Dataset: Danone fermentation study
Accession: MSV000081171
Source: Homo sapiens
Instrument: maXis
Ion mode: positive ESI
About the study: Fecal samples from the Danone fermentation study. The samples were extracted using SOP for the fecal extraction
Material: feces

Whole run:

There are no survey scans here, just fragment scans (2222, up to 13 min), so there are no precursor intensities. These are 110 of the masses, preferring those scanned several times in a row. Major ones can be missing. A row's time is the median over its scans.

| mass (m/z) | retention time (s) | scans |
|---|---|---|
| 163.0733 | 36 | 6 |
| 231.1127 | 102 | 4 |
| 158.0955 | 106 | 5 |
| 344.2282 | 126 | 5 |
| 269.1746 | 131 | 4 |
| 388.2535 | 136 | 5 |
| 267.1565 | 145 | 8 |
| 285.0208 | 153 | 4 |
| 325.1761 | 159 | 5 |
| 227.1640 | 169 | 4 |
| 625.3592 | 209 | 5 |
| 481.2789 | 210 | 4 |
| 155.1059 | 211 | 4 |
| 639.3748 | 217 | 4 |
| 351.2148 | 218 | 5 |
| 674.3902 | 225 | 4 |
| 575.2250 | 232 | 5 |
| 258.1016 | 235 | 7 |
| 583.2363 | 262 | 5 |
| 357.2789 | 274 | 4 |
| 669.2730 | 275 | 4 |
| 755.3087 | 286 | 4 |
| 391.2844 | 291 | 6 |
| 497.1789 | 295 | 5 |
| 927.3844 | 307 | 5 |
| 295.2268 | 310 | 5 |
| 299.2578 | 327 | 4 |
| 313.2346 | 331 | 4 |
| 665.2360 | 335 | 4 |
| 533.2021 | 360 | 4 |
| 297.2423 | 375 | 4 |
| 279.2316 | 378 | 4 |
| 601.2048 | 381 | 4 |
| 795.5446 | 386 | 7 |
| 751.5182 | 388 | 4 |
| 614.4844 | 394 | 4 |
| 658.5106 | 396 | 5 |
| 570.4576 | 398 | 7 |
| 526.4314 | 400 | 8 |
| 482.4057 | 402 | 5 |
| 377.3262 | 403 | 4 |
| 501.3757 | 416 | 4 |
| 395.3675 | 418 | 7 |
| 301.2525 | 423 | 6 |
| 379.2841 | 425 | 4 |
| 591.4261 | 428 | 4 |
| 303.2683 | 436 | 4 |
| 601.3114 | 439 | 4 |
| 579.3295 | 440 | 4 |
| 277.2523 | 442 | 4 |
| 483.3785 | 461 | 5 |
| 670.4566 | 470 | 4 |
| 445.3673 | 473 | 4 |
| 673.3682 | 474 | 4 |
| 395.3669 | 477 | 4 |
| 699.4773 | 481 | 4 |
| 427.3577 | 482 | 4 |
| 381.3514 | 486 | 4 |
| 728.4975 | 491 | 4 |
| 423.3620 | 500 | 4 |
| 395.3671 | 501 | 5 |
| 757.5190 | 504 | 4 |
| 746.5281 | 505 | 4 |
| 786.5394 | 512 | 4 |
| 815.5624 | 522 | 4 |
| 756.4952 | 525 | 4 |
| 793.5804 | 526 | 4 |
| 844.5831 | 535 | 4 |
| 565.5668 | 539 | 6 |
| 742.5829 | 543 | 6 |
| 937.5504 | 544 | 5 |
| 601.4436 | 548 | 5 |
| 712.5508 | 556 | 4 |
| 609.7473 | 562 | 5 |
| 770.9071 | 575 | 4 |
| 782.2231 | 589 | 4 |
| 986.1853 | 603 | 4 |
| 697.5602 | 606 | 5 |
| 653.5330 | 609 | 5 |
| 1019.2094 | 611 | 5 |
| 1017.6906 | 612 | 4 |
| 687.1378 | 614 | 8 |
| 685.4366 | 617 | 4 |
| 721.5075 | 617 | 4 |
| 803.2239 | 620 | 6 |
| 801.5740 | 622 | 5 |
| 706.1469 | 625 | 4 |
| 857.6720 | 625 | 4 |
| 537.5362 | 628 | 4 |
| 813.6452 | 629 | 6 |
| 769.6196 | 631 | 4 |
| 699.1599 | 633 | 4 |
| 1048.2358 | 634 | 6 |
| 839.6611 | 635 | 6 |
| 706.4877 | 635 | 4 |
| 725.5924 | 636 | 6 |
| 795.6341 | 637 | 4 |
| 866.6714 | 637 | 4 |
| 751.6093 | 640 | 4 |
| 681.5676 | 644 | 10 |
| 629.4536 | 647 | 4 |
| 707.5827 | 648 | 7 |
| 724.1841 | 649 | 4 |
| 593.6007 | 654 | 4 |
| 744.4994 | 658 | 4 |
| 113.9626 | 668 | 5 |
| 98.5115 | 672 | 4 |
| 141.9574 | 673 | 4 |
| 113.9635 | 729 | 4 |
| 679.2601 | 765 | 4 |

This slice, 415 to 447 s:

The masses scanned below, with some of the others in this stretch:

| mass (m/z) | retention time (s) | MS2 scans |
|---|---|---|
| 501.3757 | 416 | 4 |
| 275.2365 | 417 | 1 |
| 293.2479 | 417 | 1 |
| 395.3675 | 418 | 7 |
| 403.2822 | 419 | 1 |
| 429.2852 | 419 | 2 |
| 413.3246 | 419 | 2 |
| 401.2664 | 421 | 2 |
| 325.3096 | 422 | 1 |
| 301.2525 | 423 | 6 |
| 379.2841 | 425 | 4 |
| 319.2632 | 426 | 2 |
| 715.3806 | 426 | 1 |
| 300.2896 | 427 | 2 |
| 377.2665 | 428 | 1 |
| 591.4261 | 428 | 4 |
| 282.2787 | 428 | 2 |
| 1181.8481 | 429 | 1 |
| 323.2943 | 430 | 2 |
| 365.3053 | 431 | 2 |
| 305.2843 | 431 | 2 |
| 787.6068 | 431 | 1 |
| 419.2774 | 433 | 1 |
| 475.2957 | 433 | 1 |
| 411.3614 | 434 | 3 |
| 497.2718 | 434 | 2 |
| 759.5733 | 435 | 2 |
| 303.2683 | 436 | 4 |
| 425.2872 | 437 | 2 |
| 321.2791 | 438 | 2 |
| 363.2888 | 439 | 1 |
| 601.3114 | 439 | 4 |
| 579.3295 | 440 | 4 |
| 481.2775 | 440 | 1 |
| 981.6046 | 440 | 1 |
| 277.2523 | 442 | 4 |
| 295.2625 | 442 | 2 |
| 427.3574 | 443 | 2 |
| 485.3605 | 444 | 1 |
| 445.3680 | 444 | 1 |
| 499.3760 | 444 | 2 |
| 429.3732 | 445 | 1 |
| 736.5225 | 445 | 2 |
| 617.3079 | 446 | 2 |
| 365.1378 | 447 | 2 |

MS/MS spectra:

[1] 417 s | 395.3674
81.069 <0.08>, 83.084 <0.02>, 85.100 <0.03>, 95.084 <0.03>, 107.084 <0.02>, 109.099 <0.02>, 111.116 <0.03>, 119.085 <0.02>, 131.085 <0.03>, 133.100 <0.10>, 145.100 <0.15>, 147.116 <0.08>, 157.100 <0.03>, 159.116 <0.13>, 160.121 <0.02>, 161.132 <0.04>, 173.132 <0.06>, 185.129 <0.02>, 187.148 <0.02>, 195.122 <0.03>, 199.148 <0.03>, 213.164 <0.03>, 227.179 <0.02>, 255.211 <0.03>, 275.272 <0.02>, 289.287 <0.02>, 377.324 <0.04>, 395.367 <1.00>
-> Ion formula probably C29H47+.
Possible structures (probability):
Ikshusterol, CCC(CCC(C)C1CCC2C3C(O)C=C4CC(O)CCC4(C)C3CCC12C)C(C)C as [M+H-2H2O]+ 0.19
Stigmast-4-ene-3,6-diol, CCC(CCC(C)C1CCC2C3CC(O)C4=CC(O)CCC4(C)C3CCC12C)C(C)C as [M+H-2H2O]+ 0.04
CCC(CCC(C)C1CCC2C3C=CC4=CC=CCC4(C)C3CCC12C)C(C)C as [M+H]+ 0.04
none of these 0.73
Assigned peaks:
395.367 precursor
289.287 C21H37+ (C8H10 lost)
275.272 C20H35+ (C9H12 lost)
227.179 C17H23+ (C12H24 lost)
199.148 C15H19+ (C14H28 lost)
173.132 C13H17+
161.132 C12H17+
159.116 C12H15+
157.100 C12H13+
147.116 C11H15+
145.100 C11H13+
133.100 C10H13+
131.085 C10H11+
119.085 C9H11+
111.116 C8H15+
107.084 C8H11+
85.100 C6H13+
81.069 C6H9+

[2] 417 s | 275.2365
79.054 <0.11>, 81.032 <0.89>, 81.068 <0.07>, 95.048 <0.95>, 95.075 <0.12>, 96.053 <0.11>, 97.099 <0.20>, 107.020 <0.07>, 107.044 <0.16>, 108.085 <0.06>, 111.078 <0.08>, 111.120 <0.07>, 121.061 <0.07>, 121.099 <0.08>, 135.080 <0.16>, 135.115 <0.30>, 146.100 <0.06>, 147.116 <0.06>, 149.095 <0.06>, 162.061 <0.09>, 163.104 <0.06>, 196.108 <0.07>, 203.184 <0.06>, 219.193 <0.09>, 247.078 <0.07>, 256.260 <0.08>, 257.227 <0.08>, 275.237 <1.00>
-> C19H31O+; most likely C19H30O as [M+H]+. No structure assigned.
Possible structures for C19H30O [M+H]+ (probability):
Androstenol, CC12C=CCC1C1CCC3CC(O)CCC3(C)C1CC2 0.25
3-[(Z)-tridec-8-enyl]phenol, CCCCC=CCCCCCCCc1cccc(O)c1 0.08
none of these 0.67
Assigned peaks:
275.237 precursor
149.095 C10H13O+ (C9H18 lost)
147.116 C11H15+ (C8H16O lost)
135.115 C10H15+ (C9H16O lost)
135.080 C9H11O+ (C10H20 lost)
95.048 C6H7O+ (C13H24 lost)
79.054 C6H7+ (C13H24O lost)

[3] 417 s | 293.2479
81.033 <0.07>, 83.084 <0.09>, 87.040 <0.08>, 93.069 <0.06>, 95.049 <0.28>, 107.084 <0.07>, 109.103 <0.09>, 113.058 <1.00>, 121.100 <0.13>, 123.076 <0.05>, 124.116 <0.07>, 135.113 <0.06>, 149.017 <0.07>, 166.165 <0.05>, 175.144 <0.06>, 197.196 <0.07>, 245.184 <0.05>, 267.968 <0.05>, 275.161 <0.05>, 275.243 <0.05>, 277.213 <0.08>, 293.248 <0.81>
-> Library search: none. Ranked ion formulas (unconfirmed): C19H33O2+, score 0.29. Fragments with one fitting formula: 121.100 C9H13+, 93.069 C7H9+.

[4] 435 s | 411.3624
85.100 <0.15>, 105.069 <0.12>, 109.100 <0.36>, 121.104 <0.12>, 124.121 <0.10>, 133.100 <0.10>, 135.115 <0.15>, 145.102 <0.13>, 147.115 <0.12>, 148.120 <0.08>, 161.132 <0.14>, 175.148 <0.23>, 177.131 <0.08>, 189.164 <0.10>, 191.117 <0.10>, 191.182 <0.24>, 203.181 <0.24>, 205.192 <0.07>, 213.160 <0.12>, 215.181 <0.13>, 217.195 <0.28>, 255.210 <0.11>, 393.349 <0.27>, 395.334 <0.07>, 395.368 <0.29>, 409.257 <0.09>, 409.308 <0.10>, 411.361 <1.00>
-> Ion formula probably C29H47O+.

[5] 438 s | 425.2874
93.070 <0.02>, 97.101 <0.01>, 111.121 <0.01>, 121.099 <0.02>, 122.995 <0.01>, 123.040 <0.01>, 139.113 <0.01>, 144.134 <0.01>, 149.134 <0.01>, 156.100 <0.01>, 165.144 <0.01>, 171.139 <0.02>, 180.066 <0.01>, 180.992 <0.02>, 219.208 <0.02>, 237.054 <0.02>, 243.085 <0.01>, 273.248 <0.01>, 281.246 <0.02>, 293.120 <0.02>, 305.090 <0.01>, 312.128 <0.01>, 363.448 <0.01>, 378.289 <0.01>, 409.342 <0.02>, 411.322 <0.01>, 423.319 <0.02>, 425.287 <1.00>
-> Ion formula probably C22H42NaO6+. This scan alone may not settle the call.

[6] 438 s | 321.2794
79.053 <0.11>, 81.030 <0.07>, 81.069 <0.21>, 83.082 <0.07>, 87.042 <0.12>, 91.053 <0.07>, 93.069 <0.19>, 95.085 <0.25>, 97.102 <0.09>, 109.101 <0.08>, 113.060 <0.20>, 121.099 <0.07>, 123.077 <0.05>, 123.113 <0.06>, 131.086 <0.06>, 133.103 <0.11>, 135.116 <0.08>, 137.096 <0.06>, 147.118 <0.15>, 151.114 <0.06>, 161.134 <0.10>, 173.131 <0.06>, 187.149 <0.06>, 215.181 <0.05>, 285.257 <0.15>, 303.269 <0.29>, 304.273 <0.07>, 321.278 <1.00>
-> Composition C21H37O2+; not identified further.

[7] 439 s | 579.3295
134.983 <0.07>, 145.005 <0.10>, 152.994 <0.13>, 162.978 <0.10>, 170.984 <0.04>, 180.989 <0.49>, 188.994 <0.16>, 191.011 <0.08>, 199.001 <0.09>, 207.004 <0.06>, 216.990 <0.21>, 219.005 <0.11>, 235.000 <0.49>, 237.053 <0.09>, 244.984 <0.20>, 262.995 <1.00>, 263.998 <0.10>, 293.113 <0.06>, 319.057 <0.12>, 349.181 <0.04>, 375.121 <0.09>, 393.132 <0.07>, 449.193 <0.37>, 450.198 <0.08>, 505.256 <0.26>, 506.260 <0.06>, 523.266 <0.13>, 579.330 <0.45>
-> Ion formula probably C28H52O10P+.

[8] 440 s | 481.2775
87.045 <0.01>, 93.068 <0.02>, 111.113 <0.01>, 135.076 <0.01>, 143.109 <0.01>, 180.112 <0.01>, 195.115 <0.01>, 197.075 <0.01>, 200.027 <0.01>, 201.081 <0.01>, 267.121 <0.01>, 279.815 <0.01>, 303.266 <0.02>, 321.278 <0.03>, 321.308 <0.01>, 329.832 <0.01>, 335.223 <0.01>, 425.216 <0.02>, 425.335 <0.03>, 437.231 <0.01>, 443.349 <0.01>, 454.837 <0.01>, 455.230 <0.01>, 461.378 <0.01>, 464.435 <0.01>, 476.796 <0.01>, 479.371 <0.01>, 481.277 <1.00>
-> Ion formula probably C24H42NaO8+. This ion alone may not settle the call.

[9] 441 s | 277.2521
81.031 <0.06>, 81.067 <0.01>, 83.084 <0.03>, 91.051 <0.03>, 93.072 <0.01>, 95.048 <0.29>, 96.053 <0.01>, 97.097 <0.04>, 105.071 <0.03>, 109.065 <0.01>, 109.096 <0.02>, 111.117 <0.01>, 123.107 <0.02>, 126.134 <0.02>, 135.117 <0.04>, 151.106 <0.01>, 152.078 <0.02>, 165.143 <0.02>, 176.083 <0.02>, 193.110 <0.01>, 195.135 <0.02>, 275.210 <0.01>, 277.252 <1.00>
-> Ion formula probably C19H33O+.
Possible structures (probability):
2-[(E)-pentadec-1-enyl]furan, CCCCCCCCCCCCCC=Cc1ccco1 as [M+H]+ 0.13
C=CCCCCCCCC(O)C1CC(O)C(CCCCC)O1 as [M+H-2H2O]+ 0.04
none of these 0.83
Assigned peaks:
277.252 precursor
135.117 C10H15+ (C9H18O lost)
109.065 C7H9O+ (C12H24 lost)
95.048 C6H7O+ (C13H26 lost)
83.084 C6H11+ (C13H22O lost)

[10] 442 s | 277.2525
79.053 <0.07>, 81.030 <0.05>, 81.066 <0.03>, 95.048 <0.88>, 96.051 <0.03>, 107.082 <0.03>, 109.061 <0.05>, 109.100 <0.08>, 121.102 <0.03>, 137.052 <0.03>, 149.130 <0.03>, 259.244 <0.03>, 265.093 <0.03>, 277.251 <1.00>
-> C19H33O+; most likely C19H32O as [M+H]+. No structure assigned. This scan alone may not settle the call.
Possible structures for C19H32O [M+H]+ (probability):
3-tridecylphenol, CCCCCCCCCCCCCc1cccc(O)c1 0.25
2-[(E)-pentadec-1-enyl]furan, CCCCCCCCCCCCCC=Cc1ccco1 0.04
none of these 0.71
Assigned peaks:
277.251 precursor
109.100 C8H13+ (C11H20O lost)
95.048 C6H7O+ (C13H26 lost)
79.053 C6H7+ (C13H26O lost)

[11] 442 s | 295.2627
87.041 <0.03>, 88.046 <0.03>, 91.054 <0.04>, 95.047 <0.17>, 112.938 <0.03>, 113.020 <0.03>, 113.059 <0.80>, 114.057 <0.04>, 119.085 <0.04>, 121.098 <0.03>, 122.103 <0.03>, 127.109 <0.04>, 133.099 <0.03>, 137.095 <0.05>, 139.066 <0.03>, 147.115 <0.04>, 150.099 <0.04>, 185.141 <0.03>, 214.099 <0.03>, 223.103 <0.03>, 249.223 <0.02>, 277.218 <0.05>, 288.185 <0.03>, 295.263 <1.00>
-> Ion formula probably C19H35O2+.
Possible structures for C19H34O2 [M+H]+ (probability):
tridecyl (E)-3-cyclopropylprop-2-enoate, CCCCCCCCCCCCCOC(=O)C=CC1CC1 0.08
tridecyl (2E,4E)-hexa-2,4-dienoate, CC=CC=CC(=O)OCCCCCCCCCCCCC 0.06
ethyl 3,8,12,12-tetramethyltrideca-2,4-dienoate, CCOC(=O)C=C(C)C=CCCC(C)CCCC(C)(C)C 0.06
none of these 0.80
Assigned peaks:
295.263 precursor
137.095 C9H13O+ (C10H22O lost)
133.099 C10H13+
119.085 C9H11+
113.059 C6H9O2+ (C13H26 lost)
91.054 C7H7+

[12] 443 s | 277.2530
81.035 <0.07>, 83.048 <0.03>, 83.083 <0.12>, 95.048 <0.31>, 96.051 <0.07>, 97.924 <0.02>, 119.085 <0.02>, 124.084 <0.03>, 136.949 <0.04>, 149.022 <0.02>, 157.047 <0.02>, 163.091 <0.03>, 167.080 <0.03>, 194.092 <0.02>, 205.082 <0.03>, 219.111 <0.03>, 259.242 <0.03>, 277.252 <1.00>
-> Composition C19H33O+; not identified further. This scan alone may not settle the call.
Possible structures for C19H32O [M+H]+ (probability):
2-pentadec-14-enylfuran, C=CCCCCCCCCCCCCCc1ccco1 0.10
none of these 0.90
Assigned peaks:
277.252 precursor
119.085 C9H11+ (C10H22O lost)
95.048 C6H7O+ (C13H26 lost)
83.048 C5H7O+ (C14H26 lost)

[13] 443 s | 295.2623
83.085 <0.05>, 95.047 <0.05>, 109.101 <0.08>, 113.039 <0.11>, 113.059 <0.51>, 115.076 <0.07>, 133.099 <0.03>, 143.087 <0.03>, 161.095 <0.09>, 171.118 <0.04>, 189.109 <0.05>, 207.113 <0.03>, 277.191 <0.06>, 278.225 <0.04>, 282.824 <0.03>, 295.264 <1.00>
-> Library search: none. Ranked ion formulas (unconfirmed): C19H35O2+, score 0.29. Fragments with one fitting formula: 109.101 C8H13+, 83.085 C6H11+.

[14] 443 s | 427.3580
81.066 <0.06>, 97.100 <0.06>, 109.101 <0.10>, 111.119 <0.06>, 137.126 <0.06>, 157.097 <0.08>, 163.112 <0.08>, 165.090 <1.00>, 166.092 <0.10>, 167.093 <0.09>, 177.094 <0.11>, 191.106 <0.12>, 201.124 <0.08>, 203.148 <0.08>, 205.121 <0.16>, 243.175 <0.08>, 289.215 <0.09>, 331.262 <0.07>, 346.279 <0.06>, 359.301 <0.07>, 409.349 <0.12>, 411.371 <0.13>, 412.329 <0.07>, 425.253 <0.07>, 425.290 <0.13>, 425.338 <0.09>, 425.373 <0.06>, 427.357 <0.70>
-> C29H47O2+; most likely C29H46O2 as [M+H]+. No structure assigned.
Possible structures for C29H46O2 [M+H]+ (probability):
CC(C)=CCCC(C)=CCCC(C)CCCC1(C)CCc2c(C)c(O)c(C)c(C)c2O1 0.21
none of these 0.79
Assigned peaks:
427.357 precursor
331.262 C22H35O2+ (C7H12 lost)
289.215 C19H29O2+ (C10H18 lost)
205.121 C13H17O2+
191.106 C12H15O2+
165.090 C10H13O2+
109.101 C8H13+
97.100 C7H13+

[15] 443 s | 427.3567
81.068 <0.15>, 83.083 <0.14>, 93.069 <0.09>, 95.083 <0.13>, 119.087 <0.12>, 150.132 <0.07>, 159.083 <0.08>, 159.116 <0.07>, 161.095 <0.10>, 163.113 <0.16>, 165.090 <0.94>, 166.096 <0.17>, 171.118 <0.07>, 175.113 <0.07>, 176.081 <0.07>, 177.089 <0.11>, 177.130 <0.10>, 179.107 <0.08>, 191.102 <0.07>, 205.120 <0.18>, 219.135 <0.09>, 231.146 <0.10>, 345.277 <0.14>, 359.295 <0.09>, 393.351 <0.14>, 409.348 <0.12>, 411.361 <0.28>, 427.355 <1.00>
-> C29H47O2+; most likely C29H46O2 as [M+H]+. No structure assigned.

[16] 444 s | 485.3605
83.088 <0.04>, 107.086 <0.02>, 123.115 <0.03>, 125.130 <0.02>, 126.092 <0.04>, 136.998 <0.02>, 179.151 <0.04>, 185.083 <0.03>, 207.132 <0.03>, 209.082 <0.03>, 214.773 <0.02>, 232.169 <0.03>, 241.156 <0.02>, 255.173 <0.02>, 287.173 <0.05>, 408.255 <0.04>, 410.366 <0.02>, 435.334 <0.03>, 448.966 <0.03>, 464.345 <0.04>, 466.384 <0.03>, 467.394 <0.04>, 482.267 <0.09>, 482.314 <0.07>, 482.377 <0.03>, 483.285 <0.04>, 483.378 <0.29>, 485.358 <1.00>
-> Ion formula probably C31H49O4+. This scan alone may not settle the call.

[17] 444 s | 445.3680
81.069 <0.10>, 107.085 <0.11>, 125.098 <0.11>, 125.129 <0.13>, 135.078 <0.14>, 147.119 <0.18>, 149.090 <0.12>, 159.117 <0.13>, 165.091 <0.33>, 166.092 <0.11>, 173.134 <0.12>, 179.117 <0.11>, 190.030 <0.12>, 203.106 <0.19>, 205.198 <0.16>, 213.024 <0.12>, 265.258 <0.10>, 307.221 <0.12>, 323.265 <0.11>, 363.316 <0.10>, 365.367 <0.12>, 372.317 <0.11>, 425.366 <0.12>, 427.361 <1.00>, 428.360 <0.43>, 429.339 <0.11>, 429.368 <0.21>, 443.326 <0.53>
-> Ion formula probably C29H49O3+.

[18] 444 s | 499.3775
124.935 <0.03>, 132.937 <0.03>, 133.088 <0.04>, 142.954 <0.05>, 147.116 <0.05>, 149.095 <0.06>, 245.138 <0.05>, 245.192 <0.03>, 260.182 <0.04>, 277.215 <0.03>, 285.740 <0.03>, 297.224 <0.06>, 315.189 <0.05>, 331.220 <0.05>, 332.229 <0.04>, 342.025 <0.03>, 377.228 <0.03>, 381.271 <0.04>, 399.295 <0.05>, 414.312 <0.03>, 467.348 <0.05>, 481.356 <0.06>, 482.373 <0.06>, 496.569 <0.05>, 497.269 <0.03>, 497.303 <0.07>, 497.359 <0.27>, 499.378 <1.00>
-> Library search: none. No confident formula. Neutral losses: CH4O to 467.348. Fragments with one fitting formula: 149.095 C10H13O+, 147.116 C11H15+.

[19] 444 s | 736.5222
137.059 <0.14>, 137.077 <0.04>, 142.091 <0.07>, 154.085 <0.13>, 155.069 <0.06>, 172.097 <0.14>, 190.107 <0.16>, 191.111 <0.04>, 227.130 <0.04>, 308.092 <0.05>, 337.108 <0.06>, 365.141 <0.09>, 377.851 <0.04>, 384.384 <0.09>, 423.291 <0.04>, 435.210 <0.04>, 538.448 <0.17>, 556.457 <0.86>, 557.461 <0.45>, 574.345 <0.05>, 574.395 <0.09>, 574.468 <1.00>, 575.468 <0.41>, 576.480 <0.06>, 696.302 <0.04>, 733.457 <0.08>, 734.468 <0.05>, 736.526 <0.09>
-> Ion formula probably C36H75NNaO12+. This ion alone may not settle the call.

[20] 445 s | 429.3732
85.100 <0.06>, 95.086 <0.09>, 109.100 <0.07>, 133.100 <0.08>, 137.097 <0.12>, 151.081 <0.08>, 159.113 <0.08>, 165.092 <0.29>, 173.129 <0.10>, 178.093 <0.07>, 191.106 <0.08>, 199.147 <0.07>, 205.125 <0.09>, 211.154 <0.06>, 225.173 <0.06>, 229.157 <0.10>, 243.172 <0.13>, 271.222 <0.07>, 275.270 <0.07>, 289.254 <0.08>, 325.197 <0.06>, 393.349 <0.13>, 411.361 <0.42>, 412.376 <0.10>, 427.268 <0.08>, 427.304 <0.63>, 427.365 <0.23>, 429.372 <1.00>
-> Ion formula probably C29H49O2+.

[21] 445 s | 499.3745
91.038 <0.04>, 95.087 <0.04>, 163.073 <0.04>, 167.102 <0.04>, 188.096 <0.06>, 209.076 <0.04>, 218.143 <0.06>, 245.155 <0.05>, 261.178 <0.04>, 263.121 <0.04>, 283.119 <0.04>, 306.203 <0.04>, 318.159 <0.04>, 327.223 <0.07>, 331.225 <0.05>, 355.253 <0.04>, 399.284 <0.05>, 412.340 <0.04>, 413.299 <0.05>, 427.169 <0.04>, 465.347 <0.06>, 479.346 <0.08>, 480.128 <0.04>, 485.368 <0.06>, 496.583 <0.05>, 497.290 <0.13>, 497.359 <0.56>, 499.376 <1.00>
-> Ion formula probably C30H52NaO4+.

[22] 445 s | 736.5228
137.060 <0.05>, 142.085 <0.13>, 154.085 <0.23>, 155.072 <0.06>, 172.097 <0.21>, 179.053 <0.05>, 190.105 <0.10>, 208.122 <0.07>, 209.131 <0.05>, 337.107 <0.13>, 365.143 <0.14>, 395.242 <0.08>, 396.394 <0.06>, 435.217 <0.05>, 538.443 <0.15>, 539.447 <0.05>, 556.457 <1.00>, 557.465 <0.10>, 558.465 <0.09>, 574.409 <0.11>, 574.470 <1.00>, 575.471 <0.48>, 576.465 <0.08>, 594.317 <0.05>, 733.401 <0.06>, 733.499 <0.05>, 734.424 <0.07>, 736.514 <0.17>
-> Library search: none. Ranked ion formulas (unconfirmed): C40H76NNaO7P+, score 0.16. Neutral losses: C6H10O5 to 574.470, C6H12O6 to 556.457. Fragments with one fitting formula: 154.085 C8H12NO2+.

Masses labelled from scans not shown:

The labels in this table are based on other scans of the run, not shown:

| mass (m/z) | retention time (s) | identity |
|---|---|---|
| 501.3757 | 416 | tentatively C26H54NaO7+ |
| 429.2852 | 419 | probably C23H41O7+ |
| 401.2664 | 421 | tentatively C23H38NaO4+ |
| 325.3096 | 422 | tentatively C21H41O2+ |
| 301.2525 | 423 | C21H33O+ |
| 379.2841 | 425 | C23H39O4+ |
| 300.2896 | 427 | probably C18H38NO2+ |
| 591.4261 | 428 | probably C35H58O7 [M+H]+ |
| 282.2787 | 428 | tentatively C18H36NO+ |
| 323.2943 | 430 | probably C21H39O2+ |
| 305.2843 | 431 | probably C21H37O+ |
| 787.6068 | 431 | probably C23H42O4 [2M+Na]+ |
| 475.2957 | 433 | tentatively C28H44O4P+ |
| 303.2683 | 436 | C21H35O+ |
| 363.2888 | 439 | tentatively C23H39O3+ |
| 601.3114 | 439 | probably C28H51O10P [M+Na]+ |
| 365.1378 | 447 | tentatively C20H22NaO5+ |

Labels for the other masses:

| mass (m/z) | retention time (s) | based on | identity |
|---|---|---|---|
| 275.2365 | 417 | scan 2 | probably C19H30O [M+H]+ |
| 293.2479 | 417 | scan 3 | not assigned |
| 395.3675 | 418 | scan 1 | tentatively C29H47+ |
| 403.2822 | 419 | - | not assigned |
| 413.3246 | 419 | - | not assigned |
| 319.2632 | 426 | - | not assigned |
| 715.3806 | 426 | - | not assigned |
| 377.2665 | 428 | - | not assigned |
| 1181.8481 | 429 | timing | probably [2M+H]+ of the molecule that gives 591.4261 (C35H58O7) |
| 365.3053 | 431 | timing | probably [M+H-H2O]+ of the molecule that gives 787.6068 (C23H42O4) |
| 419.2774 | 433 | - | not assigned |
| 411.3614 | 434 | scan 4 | tentatively C29H47O+ |
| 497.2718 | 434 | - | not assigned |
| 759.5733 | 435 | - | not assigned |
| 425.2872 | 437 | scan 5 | tentatively C22H42NaO6+ |
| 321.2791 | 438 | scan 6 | probably C21H37O2+ |
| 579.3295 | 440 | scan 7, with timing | probably [M+H]+ of the molecule that gives 601.3114 (C28H51O10P) |
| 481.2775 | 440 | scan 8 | tentatively C24H42NaO8+ |
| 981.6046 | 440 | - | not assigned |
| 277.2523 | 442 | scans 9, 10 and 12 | probably C19H32O [M+H]+ |
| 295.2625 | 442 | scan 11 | tentatively C19H35O2+ |
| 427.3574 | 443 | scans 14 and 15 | probably C29H46O2 [M+H]+ |
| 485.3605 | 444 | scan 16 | tentatively C31H49O4+ |
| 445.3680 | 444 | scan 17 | tentatively C29H49O3+ |
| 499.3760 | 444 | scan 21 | tentatively C30H52NaO4+ |
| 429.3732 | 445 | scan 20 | tentatively C29H49O2+ |
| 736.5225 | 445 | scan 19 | tentatively C36H75NNaO12+ |
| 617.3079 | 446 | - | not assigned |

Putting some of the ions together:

- At 428 s, 2 masses probably come from one molecule, C35H58O7: 591.4261 [M+H]+ and 1181.8481 [2M+H]+.
- At 431 s, 2 masses probably come from one molecule, C23H42O4: 787.6068 [2M+Na]+ and 365.3053 [M+H-H2O]+.
- At 439 s, 2 masses probably come from one molecule, C28H51O10P: 601.3114 [M+Na]+ and 579.3295 [M+H]+.